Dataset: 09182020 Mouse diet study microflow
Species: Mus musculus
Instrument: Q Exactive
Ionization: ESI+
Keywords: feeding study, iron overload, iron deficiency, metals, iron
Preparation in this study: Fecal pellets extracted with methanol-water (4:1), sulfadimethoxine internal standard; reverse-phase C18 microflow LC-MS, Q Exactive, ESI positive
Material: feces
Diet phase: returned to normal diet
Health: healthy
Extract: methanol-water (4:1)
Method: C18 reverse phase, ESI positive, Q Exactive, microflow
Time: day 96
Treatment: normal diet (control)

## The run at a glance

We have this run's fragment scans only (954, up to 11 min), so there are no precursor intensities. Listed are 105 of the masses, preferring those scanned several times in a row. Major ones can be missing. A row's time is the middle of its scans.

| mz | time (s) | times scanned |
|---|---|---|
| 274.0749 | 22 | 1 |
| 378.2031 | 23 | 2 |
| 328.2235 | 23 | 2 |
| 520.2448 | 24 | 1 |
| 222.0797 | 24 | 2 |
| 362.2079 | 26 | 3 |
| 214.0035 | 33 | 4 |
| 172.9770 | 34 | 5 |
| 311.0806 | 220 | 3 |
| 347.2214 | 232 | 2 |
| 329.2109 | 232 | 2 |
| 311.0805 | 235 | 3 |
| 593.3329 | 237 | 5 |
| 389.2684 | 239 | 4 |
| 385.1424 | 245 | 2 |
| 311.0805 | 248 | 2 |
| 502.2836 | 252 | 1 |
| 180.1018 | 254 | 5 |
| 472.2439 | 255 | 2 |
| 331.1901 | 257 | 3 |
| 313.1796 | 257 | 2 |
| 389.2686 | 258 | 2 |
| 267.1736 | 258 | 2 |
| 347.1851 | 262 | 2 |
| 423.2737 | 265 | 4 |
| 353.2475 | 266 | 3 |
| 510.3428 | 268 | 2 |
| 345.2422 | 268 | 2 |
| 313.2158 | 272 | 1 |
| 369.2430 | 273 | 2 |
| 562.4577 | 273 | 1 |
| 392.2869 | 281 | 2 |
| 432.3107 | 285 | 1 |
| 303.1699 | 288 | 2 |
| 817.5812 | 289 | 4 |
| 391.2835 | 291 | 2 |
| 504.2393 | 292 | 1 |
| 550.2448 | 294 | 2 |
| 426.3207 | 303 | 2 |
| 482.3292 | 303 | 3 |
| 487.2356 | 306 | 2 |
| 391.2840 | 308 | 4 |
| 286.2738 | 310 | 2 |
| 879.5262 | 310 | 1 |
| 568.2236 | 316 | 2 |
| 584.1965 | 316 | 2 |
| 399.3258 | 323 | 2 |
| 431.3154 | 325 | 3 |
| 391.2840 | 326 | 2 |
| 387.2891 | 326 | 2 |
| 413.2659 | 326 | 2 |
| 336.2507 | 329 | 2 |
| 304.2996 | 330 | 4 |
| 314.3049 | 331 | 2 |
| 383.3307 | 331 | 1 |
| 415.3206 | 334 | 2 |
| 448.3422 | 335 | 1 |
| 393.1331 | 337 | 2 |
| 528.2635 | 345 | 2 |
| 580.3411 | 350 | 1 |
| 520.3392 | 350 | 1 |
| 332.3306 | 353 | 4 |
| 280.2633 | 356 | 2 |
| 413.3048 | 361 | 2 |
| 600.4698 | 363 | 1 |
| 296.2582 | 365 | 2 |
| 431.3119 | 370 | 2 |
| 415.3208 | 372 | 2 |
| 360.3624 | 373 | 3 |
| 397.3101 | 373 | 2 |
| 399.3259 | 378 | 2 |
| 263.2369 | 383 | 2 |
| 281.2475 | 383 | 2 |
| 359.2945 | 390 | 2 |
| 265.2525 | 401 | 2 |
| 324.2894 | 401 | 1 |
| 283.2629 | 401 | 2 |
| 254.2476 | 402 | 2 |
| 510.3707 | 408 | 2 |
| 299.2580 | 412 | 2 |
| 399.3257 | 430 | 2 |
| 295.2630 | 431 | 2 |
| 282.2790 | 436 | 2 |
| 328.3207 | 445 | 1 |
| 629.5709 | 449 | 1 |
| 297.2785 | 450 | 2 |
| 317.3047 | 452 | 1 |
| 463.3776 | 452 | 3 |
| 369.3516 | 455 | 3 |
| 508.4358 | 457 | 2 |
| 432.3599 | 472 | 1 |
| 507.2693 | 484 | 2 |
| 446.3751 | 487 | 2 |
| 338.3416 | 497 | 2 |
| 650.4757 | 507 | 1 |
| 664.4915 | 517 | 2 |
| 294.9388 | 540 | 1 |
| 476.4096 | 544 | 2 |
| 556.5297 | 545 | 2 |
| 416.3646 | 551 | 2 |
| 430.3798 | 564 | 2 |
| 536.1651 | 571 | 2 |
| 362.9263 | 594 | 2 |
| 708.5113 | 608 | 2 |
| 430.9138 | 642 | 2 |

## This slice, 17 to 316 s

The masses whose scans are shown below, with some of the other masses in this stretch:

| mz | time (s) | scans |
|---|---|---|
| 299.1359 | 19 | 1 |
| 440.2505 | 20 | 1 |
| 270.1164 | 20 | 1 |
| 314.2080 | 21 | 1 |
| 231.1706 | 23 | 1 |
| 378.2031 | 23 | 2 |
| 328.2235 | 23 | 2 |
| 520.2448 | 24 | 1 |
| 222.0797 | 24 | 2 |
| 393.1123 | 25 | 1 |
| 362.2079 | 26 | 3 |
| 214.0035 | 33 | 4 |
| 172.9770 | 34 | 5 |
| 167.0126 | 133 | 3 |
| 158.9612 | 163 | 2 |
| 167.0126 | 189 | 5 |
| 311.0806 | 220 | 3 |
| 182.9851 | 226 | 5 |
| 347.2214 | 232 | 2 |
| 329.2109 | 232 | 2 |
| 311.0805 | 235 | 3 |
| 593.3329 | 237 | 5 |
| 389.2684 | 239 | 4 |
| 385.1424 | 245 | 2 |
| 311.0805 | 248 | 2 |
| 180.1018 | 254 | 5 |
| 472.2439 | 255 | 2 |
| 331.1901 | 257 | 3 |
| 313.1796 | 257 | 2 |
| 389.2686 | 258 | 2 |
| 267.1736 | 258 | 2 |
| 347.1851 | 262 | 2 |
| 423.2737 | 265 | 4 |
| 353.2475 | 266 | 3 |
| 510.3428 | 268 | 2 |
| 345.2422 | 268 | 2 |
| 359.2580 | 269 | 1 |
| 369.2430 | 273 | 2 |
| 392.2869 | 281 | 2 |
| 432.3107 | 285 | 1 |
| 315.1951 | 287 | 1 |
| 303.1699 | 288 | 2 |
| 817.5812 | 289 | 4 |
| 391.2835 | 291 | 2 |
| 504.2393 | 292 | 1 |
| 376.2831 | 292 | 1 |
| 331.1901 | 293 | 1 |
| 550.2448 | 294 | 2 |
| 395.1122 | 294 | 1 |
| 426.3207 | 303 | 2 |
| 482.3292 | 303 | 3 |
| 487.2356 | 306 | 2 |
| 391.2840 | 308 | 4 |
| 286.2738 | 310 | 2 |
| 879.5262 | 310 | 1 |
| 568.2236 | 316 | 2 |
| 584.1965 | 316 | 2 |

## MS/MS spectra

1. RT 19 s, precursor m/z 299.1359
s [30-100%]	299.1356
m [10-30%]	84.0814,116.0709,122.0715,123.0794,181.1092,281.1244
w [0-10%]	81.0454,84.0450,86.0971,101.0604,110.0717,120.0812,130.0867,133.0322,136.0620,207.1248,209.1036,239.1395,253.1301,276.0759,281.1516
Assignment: Tentative composition C12H19N4O5+. Confidence 0.63.
Annotated peaks:
  299.1356 precursor
  281.1244 C12H17N4O4+ (H2O lost)
  253.1301 C11H17N4O3+ (CH2O2 lost)
  209.1036 C9H13N4O2+ (C3H6O3 lost)
  207.1248 C10H15N4O+ (C2H4O4 lost)
  181.1092 C8H13N4O+
  130.0867 C6H12NO2+
  123.0794 C6H9N3+•
  122.0715 C6H8N3+
  120.0812 C8H10N+
  116.0709 C5H10NO2+
  110.0717 C5H8N3+
  101.0604 C5H9O2+
  86.0971 C5H12N+
  84.0814 C5H10N+
  84.0450 C4H6NO+
  81.0454 C4H5N2+

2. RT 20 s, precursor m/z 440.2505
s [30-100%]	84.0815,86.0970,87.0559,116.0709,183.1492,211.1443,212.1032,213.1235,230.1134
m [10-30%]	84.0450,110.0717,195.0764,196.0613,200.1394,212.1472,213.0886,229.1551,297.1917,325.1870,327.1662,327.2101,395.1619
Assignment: C20H34N5O6+; most likely C20H33N5O6 as [M+H]+. No structure assigned. This scan alone may not settle the call. Confidence 0.89.
Ranked candidates for C20H33N5O6 [M+H]+:
  CCC(C)C(N)C(=O)N1CCCC1C(=O)NC(CC(N)=O)C(=O)N1CCCC1C(=O)O (in silico) (0.06)
  CC(C)CC(N)C(=O)N1CCCC1C(=O)NC(CC(N)=O)C(=O)N1CCCC1C(=O)O (in silico) (0.04)
  other (0.90)
Annotated peaks:
  327.1662 C14H23N4O5+
  325.1870 C15H25N4O4+
  297.1917 C14H25N4O3+
  230.1134 C9H16N3O4+
  229.1551 C11H21N2O3+
  213.1235 C10H17N2O3+
  212.1032 C9H14N3O3+
  211.1443 C11H19N2O2+
  200.1394 C9H18N3O2+
  195.0764 C9H11N2O3+
  183.1492 C10H19N2O+
  116.0709 C5H10NO2+
  110.0717 C5H8N3+
  87.0559 C3H7N2O+
  86.0970 C5H12N+
  84.0815 C5H10N+
  84.0450 C4H6NO+

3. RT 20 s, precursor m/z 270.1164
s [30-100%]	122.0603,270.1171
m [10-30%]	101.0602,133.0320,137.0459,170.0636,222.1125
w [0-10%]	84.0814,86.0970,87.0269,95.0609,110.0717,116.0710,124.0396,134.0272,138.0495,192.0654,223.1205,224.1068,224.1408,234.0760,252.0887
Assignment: Losses from the precursor: CH4S to 222.1125. Low-mass fragments fit 124.0396 C6H6NO2+, 122.0603 C7H8NO+, 116.0710 C5H10NO2+, 110.0717 C5H8N3+, 101.0602 C5H9O2+, 86.0970 C5H12N+, 84.0814 C5H10N+. Candidate ion formulas, none certain: C13H20NO3S+ 0.34.

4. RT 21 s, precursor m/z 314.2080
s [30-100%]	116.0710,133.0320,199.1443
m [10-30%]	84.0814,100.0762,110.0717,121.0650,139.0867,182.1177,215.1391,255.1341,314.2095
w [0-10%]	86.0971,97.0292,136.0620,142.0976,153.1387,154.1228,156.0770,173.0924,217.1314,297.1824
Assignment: C15H28N3O4+; most likely C15H27N3O4 as [M+H]+. No structure assigned. This scan alone may not settle the call. Confidence 0.88.
Annotated peaks:
  314.2095 precursor
  297.1824 C15H25N2O4+ (NH3 lost)
  255.1341 C12H19N2O4+ (C3H9N lost)
  215.1391 C10H19N2O3+ (C5H9NO lost)
  199.1443 C10H19N2O2+
  182.1177 C10H16NO2+
  173.0924 C7H13N2O3+
  156.0770 C6H10N3O2+
  154.1228 C9H16NO+
  153.1387 C9H17N2+
  142.0976 C6H12N3O+
  139.0867 C7H11N2O+
  121.0650 C8H9O+
  116.0710 C5H10NO2+
  110.0717 C5H8N3+
  100.0762 C5H10NO+
  97.0292 C5H5O2+
  86.0971 C5H12N+
  84.0814 C5H10N+

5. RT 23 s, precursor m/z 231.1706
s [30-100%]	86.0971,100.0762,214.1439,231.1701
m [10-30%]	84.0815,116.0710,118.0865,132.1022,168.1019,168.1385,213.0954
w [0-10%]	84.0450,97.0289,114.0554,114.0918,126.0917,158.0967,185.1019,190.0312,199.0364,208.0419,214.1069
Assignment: Tentatively 2-(5-aminopentanoylamino)-4-methylpentanoic acid, CC(C)CC(NC(=O)CCCCN)C(=O)O or a related isomer (C11H22N2O3, [M+H]+). Confidence 0.60. Likely class: Carboxylic acids and derivatives.
Annotated peaks:
  231.1701 precursor
  214.1439 C11H20NO3+ (NH3 lost)
  168.1385 C10H18NO+ (CH5NO2 lost)
  168.1019 C9H14NO2+
  132.1022 C6H14NO2+ (C5H9NO lost)
  126.0917 C7H12NO+
  118.0865 C5H12NO2+
  116.0710 C5H10NO2+
  114.0918 C6H12NO+
  114.0554 C5H8NO2+
  100.0762 C5H10NO+
  97.0289 C5H5O2+
  86.0971 C5H12N+
  84.0815 C5H10N+
  84.0450 C4H6NO+

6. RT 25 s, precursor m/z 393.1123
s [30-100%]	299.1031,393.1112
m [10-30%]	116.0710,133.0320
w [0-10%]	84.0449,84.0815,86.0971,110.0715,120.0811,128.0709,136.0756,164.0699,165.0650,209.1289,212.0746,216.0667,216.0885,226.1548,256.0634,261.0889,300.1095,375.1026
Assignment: Losses from the precursor: H2O to 375.1026. Low-mass fragments fit 136.0756 C8H10NO+, 128.0709 C6H10NO2+, 120.0811 C8H10N+, 116.0710 C5H10NO2+, 110.0715 C5H8N3+, 86.0971 C5H12N+, 84.0815 C5H10N+, 84.0449 C4H6NO+.

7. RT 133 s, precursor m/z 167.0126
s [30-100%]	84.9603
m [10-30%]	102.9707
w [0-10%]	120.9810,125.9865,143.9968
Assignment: Reads as inorganic or metal-containing ion. Confidence 0.80.

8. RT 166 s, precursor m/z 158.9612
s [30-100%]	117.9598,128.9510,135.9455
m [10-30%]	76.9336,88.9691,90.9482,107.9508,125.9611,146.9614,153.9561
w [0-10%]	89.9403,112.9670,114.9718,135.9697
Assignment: Reads as inorganic or metal-containing ion. Confidence 0.80.

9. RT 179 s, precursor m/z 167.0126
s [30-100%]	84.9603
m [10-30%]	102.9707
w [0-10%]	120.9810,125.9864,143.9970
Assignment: Likely calcium adduct ion: CaC5H7N2O2+. Confidence 0.89.

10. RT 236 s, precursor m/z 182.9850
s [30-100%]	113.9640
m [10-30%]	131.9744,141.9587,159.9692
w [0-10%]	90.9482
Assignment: Reads as inorganic or metal-containing ion. Confidence 0.80.

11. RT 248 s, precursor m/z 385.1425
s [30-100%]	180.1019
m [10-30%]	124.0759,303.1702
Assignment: Candidate ion formulas, none certain: C17H25N2O6S+ 0.63. If right, neutral C17H24N2O6S, [M+H]+. If C17H25N2O6S+: fragment formulas: 303.1702 C17H23N2O3+, 180.1019 C10H14NO2+, 124.0759 C7H10NO+.

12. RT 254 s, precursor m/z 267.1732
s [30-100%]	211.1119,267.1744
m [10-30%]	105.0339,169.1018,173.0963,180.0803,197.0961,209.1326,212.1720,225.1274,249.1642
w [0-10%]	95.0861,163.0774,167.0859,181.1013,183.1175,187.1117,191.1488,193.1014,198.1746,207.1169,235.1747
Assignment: Tentative composition C19H23O+. This scan alone may not settle the call. Confidence 0.77.
Annotated peaks:
  267.1744 precursor
  249.1642 C19H21+ (H2O lost)
  225.1274 C16H17O+ (C3H6 lost)
  211.1119 C15H15O+ (C4H8 lost)
  209.1326 C16H17+ (C3H6O lost)
  207.1169 C16H15+ (C3H8O lost)
  197.0961 C14H13O+ (C5H10 lost)
  193.1014 C15H13+ (C4H10O lost)
  187.1117 C13H15O+ (C6H8 lost)
  183.1175 C14H15+ (C5H8O lost)
  181.1013 C14H13+ (C5H10O lost)
  173.0963 C12H13O+ (C7H10 lost)
  169.1018 C13H13+ (C6H10O lost)
  167.0859 C13H11+
  105.0339 C7H5O+
  95.0861 C7H11+

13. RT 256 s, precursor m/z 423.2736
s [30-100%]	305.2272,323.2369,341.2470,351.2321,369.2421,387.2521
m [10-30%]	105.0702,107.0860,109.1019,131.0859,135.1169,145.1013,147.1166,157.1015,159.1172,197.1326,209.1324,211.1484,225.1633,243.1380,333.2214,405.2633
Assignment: C24H39O6+; most likely C24H38O6 as [M+H]+. No structure assigned. Confidence 0.87. Likely class: Steroids and steroid derivatives.
Ranked candidates for C24H38O6 [M+H]+:
  CC(CCC(=O)O)C1CCC2C3C(O)CC4CC(O)CCC4(C)C3C(=O)C(O)C12C (0.17)
  CC(CCC(=O)O)C1CCC2C3C(=O)C(O)C4CC(O)CCC4(C)C3CC(O)C12C (0.13)
  other (0.70)
Annotated peaks:
  405.2633 C24H37O5+ (H2O lost)
  369.2421 C24H33O3+ (3 H2O lost)
  351.2321 C24H31O2+
  341.2470 C23H33O2+
  333.2214 C24H29O+
  323.2369 C23H31O+
  305.2272 C23H29+
  225.1633 C17H21+
  211.1484 C16H19+
  209.1324 C16H17+
  197.1326 C15H17+
  159.1172 C12H15+
  157.1015 C12H13+
  147.1166 C11H15+
  145.1013 C11H13+
  135.1169 C10H15+
  131.0859 C10H11+
  109.1019 C8H13+
  107.0860 C8H11+
  105.0702 C8H9+

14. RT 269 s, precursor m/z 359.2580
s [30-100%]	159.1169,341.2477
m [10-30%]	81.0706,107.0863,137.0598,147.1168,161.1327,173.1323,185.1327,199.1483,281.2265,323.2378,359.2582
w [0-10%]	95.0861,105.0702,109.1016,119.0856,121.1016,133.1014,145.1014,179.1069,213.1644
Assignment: [M+H-2H2O]+ of C23H38O5, probably Norcholic acid, CC(CC(=O)O)C1CCC2C3C(O)CC4CC(O)CCC4(C)C3CC(O)C12C. Confidence 0.75. Likely class: Steroids and steroid derivatives.
Ranked candidates for C23H38O5 [M+H-2H2O]+:
  Norcholic acid, CC(CC(=O)O)C1CCC2C3C(O)CC4CC(O)CCC4(C)C3CC(O)C12C (0.75)
  Noravicholic acid, CC(CC(=O)O)C1C(O)CC2C3C(O)CC4CC(O)CCC4(C)C3CCC21C (0.05)
  other (0.20)
Annotated peaks:
  359.2582 precursor
  341.2477 C23H33O2+ (H2O lost)
  323.2378 C23H31O+ (2 H2O lost)
  281.2265 C21H29+ (C2H6O3 lost)
  213.1644 C16H21+
  199.1483 C15H19+
  185.1327 C14H17+
  179.1069 C11H15O2+
  173.1323 C13H17+
  161.1327 C12H17+
  159.1169 C12H15+
  147.1168 C11H15+
  145.1014 C11H13+
  137.0598 C8H9O2+
  133.1014 C10H13+
  119.0856 C9H11+
  109.1016 C8H13+
  107.0863 C8H11+
  105.0702 C8H9+
  95.0861 C7H11+
  81.0706 C6H9+

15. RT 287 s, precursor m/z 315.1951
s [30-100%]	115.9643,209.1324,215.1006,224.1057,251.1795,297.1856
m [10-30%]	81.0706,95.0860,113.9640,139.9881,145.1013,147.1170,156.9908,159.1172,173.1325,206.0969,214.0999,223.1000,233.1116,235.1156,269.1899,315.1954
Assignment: Composition C20H27O3+; not identified further. This scan alone may not settle the call. Confidence 0.98.
Annotated peaks:
  315.1954 precursor
  297.1856 C20H25O2+ (H2O lost)
  269.1899 C19H25O+ (CH2O2 lost)
  251.1795 C19H23+ (CH2O2 + H2O lost)
  214.0999 C14H14O2+•
  209.1324 C16H17+
  173.1325 C13H17+
  159.1172 C12H15+
  147.1170 C11H15+
  145.1013 C11H13+
  95.0860 C7H11+
  81.0706 C6H9+

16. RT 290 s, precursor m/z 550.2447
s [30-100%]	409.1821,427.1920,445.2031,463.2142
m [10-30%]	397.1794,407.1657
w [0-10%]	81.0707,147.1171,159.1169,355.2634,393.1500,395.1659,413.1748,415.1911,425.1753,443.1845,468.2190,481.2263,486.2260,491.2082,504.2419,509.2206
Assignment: Low-mass fragments fit 159.1169 C12H15+.

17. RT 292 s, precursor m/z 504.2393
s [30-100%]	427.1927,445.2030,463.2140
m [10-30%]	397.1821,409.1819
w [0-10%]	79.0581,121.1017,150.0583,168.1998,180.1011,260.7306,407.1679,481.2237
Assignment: Candidate ion formulas, none certain: C18H38N3O13+ 0.64. If C18H38N3O13+: assigned product ions: 463.2140 C16H35N2O13+, 445.2030 C16H33N2O12+, 427.1927 C16H31N2O11+, 409.1819 C16H29N2O10+, 407.1679 C16H27N2O10+, 397.1821 C15H29N2O10+.

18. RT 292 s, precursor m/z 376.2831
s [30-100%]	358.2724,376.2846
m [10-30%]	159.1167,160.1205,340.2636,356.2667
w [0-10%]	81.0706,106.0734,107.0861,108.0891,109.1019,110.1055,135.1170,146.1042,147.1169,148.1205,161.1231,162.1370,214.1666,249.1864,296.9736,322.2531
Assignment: Tentative composition C23H38NO3+.

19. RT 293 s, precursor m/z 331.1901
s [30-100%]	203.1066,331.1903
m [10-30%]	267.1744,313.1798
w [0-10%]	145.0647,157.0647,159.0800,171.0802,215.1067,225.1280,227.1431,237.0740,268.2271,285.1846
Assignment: [M+H]+ of C20H26O4; probably 15-Hydroxy-7-oxodehydroabietic acid, CC(C)(O)c1ccc2c(c1)C(=O)CC1C(C)(C(=O)O)CCCC21C or a near isomer. Confidence 0.77. Likely class: Prenol lipids.
Ranked candidates for C20H26O4 [M+H]+:
  15-Hydroxy-7-oxodehydroabietic acid, CC(C)(O)c1ccc2c(c1)C(=O)CC1C(C)(C(=O)O)CCCC21C (0.43)
  C=C1C(=O)C23CCC4C(C)(C(=O)O)CCCC4(C)C2=CCC1(O)C3 (0.04)
  other (0.53)
Annotated peaks:
  331.1903 precursor
  313.1798 C20H25O3+ (H2O lost)
  285.1846 C19H25O2+ (CH2O2 lost)
  267.1744 C19H23O+ (CH2O2 + H2O lost)
  227.1431 C16H19O+
  215.1067 C14H15O2+
  203.1066 C13H15O2+
  171.0802 C12H11O+
  145.0647 C10H9O+

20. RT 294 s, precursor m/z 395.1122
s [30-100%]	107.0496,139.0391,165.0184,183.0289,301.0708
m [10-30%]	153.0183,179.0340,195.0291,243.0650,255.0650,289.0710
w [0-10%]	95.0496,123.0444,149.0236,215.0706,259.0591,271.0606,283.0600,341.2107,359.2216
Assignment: C22H19O7+; most likely C22H18O7 as [M+H]+. No structure assigned. Confidence 0.99. Likely class: Diarylheptanoids.
Ranked candidates for C22H18O7 [M+H]+:
  O=C1c2c(O)cc(O)c(Cc3ccccc3O)c2OC(c2ccc(O)cc2)C1O (in silico) (0.11)
  Gericudranin E, O=C1c2c(cc(O)c(Cc3ccc(O)cc3)c2O)OC(c2ccc(O)cc2)C1O (0.04)
  O=C1c2c(cc(O)c(Cc3ccccc3O)c2O)OC(c2ccc(O)cc2)C1O (in silico) (0.03)
  other (0.82)
Annotated peaks:
  301.0708 C16H13O6+ (C6H6O lost)
  289.0710 C15H13O6+
  271.0606 C15H11O5+
  255.0650 C15H11O4+
  243.0650 C14H11O4+
  215.0706 C13H11O3+
  195.0291 C9H7O5+
  183.0289 C8H7O5+
  179.0340 C9H7O4+
  165.0184 C8H5O4+
  153.0183 C7H5O4+
  149.0236 C8H5O3+
  139.0391 C7H7O3+
  123.0444 C7H7O2+
  107.0496 C7H7O+

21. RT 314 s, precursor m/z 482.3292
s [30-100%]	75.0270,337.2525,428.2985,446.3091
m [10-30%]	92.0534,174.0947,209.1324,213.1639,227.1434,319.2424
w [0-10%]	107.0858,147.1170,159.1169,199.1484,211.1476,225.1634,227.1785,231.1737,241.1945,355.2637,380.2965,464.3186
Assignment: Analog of Met-CA (CSCCC(NC(=O)CCC(C)C1CCC2C3C(O)CC4CC(O)CCC4(C)C3CC(O)C12C)C(=O)O); mass difference -58.0055, -C2H2O2. (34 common, 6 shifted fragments) So [M+H]+ of C27H47NO4S. The formula is firmer than the structure.
Annotated peaks:
  446.3091 C27H44NO2S+ (2 H2O lost)
  428.2985 C27H42NOS+ (3 H2O lost)
  380.2965 C26H38NO+
  337.2525 C24H33O+
  319.2424 C24H31+
  241.1945 C18H25+
  227.1434 C16H19O+
  225.1634 C17H21+
  213.1639 C16H21+
  211.1476 C16H19+
  209.1324 C16H17+
  199.1484 C15H19+
  174.0947 C8H16NOS+
  159.1169 C12H15+
  147.1170 C11H15+
  107.0858 C8H11+
  92.0534 C3H10NS+
  75.0270 C3H7S+

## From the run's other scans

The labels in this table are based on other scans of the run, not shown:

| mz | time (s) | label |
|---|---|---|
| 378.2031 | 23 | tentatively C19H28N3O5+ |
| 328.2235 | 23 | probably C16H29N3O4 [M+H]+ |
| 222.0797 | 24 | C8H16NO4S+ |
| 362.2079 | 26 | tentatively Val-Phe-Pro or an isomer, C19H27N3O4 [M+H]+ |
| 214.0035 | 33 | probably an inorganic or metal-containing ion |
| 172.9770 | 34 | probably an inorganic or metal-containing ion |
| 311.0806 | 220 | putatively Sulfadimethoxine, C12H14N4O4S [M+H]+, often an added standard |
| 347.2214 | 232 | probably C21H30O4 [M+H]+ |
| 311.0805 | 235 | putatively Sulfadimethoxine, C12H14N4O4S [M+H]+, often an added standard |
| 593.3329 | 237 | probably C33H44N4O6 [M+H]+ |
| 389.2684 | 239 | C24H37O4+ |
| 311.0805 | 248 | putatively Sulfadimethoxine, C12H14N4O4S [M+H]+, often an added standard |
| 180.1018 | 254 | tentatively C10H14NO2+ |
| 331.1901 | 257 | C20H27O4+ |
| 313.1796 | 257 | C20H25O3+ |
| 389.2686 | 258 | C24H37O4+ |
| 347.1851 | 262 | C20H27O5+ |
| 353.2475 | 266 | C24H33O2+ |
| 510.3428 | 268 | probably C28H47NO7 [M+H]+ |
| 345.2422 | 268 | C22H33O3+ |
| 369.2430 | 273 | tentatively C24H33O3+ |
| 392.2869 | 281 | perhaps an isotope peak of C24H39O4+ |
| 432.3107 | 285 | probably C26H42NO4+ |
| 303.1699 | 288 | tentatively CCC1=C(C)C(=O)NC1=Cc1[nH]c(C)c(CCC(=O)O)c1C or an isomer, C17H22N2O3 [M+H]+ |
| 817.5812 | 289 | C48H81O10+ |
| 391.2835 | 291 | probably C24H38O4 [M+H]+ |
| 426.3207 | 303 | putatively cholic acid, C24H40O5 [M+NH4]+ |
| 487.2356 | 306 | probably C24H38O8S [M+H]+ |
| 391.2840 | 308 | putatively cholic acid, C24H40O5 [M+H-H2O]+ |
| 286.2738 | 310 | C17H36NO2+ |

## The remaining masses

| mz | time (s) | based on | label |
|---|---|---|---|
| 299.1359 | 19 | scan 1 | tentatively C12H19N4O5+ |
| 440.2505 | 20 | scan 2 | probably C20H33N5O6 [M+H]+ |
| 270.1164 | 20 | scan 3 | unknown |
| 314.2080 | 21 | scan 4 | probably C15H27N3O4 [M+H]+ |
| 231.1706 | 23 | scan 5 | tentatively 2-(5-aminopentanoylamino)-4-methylpentanoic acid or an isomer, C11H22N2O3 [M+H]+ |
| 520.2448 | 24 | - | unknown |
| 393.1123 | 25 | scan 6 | unknown |
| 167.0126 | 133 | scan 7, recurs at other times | probably an inorganic or metal-containing ion (perhaps background, or a peak's tail) |
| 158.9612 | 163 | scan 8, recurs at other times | probably an inorganic or metal-containing ion (perhaps background, or a peak's tail) |
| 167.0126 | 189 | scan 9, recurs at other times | probably a calcium adduct ion (perhaps background, or a peak's tail) |
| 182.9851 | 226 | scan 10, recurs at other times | probably an inorganic or metal-containing ion (perhaps background, or a peak's tail) |
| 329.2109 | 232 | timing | probably [M+H-H2O]+ of the molecule that gives 347.2214 (C21H30O4) |
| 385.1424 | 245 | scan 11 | unknown |
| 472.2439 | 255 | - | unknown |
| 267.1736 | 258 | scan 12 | tentatively C19H23O+ |
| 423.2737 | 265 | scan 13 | probably C24H38O6 [M+H]+ |
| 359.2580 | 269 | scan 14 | likely Norcholic acid, C23H38O5 [M+H-2H2O]+ |
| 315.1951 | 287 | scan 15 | probably C20H27O3+ |
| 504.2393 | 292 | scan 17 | unknown |
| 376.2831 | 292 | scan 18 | tentatively C23H38NO3+ |
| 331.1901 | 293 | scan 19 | likely 15-Hydroxy-7-oxodehydroabietic acid or an isomer, C20H26O4 [M+H]+ |
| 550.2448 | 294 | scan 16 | unknown |
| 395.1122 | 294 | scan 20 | probably C22H18O7 [M+H]+ |
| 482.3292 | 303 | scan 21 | probably C27H47NO4S [M+H]+ |
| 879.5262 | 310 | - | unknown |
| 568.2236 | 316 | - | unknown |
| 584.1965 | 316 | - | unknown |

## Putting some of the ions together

- At 232 s, 2 masses probably come from one molecule, C21H30O4: 347.2214 [M+H]+ and 329.2109 [M+H-H2O]+.